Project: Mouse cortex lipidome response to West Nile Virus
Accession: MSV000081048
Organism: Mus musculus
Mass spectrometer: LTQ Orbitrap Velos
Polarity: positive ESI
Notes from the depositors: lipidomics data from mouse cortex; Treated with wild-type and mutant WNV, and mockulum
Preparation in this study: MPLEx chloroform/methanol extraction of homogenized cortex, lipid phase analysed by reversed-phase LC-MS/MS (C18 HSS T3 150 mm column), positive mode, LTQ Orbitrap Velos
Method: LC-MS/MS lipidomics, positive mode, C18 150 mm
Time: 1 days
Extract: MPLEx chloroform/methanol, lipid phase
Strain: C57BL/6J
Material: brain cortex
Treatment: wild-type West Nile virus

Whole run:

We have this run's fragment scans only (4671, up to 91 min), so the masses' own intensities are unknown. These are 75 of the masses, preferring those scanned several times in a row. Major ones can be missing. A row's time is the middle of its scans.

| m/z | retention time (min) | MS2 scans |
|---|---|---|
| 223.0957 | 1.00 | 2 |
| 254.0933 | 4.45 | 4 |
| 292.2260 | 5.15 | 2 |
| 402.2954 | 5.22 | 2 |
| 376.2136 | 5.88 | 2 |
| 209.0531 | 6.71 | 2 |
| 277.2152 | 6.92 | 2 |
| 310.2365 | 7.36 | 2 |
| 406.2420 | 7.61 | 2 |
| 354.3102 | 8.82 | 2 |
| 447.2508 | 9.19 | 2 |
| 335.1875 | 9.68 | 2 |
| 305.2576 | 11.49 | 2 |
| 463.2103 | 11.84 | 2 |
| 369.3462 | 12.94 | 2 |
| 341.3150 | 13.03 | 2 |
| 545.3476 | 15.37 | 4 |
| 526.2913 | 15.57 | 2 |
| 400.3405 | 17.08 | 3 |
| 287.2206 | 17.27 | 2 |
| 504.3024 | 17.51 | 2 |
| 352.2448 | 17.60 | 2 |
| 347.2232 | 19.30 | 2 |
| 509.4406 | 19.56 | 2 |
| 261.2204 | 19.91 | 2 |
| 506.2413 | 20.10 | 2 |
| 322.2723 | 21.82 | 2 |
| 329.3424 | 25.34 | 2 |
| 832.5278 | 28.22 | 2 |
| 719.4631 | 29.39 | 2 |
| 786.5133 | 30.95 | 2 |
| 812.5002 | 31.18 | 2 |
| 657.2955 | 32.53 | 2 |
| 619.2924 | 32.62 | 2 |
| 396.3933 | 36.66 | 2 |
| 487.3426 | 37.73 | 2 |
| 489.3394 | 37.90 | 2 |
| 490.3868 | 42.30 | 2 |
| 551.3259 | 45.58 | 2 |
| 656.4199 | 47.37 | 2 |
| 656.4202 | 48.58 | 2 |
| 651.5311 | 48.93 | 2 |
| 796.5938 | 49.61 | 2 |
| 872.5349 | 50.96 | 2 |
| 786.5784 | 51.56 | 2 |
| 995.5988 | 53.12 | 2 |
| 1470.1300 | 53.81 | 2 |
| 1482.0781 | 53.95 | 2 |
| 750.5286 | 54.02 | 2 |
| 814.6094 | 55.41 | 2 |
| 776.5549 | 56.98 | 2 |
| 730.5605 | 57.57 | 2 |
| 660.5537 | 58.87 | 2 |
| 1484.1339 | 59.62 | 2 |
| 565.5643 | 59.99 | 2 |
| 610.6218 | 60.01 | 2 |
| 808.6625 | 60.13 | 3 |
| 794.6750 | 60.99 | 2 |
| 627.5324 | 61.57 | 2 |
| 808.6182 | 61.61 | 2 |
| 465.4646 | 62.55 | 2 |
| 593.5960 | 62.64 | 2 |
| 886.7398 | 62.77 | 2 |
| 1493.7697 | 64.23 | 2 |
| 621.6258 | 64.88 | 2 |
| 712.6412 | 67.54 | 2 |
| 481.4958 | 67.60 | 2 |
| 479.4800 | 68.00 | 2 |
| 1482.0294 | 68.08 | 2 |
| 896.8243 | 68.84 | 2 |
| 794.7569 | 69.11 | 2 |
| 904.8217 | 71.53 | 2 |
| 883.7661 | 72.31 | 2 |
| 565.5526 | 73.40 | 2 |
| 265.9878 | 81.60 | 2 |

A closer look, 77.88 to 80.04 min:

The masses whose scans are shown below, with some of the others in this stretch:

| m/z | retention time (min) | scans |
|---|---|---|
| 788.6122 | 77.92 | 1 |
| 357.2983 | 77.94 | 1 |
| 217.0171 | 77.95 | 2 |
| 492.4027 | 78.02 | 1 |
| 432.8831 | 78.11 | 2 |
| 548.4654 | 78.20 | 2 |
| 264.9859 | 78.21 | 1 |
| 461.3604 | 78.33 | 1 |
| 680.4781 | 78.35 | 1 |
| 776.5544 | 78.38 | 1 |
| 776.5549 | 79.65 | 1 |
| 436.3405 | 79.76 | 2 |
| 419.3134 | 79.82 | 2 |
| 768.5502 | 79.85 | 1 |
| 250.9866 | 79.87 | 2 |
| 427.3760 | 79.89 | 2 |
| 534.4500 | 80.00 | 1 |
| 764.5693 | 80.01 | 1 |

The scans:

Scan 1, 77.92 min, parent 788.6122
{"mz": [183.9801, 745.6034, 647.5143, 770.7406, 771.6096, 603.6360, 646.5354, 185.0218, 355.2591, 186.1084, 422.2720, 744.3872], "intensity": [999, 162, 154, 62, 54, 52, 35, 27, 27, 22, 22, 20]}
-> Tentative composition C44H87NO8P+.

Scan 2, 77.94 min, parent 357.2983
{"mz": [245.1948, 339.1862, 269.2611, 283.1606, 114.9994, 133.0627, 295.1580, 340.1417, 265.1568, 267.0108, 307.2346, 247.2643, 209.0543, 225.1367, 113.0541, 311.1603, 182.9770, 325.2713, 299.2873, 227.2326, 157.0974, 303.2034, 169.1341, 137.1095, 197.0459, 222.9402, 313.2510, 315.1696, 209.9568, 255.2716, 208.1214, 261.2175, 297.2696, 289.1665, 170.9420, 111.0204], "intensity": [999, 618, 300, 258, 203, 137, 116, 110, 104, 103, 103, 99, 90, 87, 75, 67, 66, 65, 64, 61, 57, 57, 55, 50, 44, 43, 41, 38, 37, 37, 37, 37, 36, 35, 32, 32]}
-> Ion formula C21H41O4+; adduct and structure open. A better scan would help confirm this. Much of the strong signal is not assigned to this ion.

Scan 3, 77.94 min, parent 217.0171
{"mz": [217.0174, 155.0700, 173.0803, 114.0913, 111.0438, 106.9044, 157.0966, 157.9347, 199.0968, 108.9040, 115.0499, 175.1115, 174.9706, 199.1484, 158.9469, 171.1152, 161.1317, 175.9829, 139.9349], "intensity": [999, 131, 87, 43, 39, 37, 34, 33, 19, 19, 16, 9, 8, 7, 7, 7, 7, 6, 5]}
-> Low-mass fragments fit 111.0438 C6H7O2+.

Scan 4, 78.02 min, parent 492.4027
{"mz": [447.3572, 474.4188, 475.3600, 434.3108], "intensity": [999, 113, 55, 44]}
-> Tentative composition C30H54NO4+. A better scan would help confirm this. Much of the strong signal is not assigned to this ion.

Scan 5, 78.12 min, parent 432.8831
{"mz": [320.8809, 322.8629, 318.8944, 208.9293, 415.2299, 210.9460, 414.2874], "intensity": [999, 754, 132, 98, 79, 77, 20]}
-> Reads as inorganic or metal-containing ion. A better scan would help confirm this.

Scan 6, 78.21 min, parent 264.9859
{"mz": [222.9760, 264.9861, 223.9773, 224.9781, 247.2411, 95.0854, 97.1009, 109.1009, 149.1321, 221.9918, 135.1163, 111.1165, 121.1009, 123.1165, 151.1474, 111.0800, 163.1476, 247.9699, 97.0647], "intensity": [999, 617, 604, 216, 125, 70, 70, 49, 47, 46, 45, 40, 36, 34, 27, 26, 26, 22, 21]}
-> Precursor loses C2H2O to 222.9760.

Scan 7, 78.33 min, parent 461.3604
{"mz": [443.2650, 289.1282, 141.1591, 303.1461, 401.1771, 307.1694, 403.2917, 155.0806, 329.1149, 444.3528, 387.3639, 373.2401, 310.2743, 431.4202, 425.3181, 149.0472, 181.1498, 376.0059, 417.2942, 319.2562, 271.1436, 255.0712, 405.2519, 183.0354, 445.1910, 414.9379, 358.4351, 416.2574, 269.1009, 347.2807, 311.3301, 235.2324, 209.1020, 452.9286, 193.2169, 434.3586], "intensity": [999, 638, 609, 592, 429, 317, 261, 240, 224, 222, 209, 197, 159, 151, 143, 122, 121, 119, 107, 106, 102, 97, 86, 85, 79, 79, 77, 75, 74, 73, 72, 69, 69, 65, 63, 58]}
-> Tentative composition C29H49O4+. A better scan would help confirm this. Much of the strong signal is not assigned to this ion.

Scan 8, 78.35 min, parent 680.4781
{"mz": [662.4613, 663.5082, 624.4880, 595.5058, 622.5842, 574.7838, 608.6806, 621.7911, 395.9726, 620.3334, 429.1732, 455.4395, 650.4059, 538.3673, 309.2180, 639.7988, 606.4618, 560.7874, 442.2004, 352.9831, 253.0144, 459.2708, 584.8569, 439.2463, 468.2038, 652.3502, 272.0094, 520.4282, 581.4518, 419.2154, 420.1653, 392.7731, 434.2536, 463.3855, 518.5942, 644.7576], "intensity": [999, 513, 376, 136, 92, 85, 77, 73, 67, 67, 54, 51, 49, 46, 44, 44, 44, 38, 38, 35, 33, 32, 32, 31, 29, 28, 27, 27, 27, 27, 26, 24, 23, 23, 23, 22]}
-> Tentative composition C42H67NO4P+. Another ion of the same compound would help confirm this.

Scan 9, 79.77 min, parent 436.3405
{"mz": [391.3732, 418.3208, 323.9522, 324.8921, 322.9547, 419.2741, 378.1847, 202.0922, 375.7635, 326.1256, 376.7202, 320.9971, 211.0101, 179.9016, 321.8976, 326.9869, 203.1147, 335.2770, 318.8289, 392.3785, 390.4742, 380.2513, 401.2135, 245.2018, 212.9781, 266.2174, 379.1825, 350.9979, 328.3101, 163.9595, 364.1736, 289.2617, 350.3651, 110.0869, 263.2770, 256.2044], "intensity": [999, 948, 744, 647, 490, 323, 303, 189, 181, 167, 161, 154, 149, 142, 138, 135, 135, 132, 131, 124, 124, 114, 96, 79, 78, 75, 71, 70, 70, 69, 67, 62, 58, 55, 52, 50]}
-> Tentative composition C26H46NO4+. A better scan would help confirm this. Much of the strong signal is not assigned to this ion.

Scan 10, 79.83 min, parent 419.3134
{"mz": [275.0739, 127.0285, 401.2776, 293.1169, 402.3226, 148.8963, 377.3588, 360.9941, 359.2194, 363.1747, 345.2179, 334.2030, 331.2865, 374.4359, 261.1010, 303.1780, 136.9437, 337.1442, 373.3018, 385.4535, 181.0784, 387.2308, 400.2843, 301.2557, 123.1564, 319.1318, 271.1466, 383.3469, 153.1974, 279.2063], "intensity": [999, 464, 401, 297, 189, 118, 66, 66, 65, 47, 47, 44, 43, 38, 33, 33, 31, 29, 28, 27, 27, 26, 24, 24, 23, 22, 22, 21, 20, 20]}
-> Tentative composition C26H43O4+. A better scan would help confirm this. Much of the strong signal is not assigned to this ion.

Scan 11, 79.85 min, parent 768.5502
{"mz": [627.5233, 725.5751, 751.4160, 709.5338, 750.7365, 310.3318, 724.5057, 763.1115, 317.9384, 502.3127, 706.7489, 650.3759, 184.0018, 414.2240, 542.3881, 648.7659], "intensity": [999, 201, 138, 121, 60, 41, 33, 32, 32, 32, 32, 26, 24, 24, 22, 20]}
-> Tentative composition C43H79NO8P+. Class: Glycerophospholipids.

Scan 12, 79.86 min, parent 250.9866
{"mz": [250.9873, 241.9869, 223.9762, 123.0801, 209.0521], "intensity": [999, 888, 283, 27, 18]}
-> Reads as inorganic or metal-containing ion.

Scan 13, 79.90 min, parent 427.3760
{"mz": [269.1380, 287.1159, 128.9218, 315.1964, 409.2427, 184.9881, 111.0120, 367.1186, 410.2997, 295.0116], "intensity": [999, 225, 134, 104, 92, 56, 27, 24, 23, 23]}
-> Ion formula C26H51O4+; adduct and structure open. A better scan would help confirm this. Much of the strong signal is not assigned to this ion.

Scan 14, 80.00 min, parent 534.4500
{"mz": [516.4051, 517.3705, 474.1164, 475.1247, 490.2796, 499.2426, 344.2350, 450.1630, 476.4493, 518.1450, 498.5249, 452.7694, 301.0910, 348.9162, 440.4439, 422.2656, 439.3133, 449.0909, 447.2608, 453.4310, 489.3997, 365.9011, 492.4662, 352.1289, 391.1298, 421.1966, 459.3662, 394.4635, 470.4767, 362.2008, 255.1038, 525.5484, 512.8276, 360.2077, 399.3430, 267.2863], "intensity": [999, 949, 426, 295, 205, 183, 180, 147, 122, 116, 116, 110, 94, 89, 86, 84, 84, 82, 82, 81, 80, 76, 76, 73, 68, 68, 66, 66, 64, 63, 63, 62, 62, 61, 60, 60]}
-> Tentative composition C33H60NO4+. Much of the strong signal is not assigned to this ion.

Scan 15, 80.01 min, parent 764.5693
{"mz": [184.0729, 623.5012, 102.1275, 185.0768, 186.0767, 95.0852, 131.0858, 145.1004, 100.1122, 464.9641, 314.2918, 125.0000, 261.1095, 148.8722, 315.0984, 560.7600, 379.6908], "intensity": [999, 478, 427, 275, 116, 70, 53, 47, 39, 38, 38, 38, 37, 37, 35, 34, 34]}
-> Low-mass fragments fit 131.0858 C10H11+, 102.1275 C6H16N+, 95.0852 C7H11+.

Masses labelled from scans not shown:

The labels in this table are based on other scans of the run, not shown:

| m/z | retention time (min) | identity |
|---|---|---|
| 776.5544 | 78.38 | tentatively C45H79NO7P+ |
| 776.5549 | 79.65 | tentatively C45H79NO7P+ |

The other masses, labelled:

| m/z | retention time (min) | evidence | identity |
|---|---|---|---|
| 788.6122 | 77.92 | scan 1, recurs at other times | tentatively C44H87NO8P+ (perhaps background, or a peak's tail) |
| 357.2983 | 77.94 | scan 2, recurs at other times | probably C21H41O4+ (the spectrum may be mixed) (perhaps background, or a peak's tail) |
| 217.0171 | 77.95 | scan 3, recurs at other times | no label (perhaps background, or a peak's tail) |
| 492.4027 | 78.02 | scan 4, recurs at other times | tentatively C30H54NO4+ (the spectrum may be mixed) (perhaps background, or a peak's tail) |
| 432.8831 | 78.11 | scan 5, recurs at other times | probably an inorganic or metal-containing ion (perhaps background, or a peak's tail) |
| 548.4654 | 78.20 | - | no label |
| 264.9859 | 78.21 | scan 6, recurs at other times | no label (perhaps background, or a peak's tail) |
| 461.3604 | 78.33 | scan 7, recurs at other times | tentatively C29H49O4+ (the spectrum may be mixed) (perhaps background, or a peak's tail) |
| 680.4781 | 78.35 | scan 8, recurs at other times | tentatively C42H67NO4P+ (perhaps background, or a peak's tail) |
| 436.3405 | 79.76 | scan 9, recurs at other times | tentatively C26H46NO4+ (the spectrum may be mixed) (perhaps background, or a peak's tail) |
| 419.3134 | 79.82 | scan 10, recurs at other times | tentatively C26H43O4+ (the spectrum may be mixed) (perhaps background, or a peak's tail) |
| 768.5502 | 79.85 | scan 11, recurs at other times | tentatively C43H79NO8P+ (perhaps background, or a peak's tail) |
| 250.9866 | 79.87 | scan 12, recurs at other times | probably an inorganic or metal-containing ion (perhaps background, or a peak's tail) |
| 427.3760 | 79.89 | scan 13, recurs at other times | probably C26H51O4+ (the spectrum may be mixed) (perhaps background, or a peak's tail) |
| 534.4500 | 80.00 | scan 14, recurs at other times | tentatively C33H60NO4+ (the spectrum may be mixed) (perhaps background, or a peak's tail) |
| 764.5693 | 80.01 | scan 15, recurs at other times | no label (perhaps background, or a peak's tail) |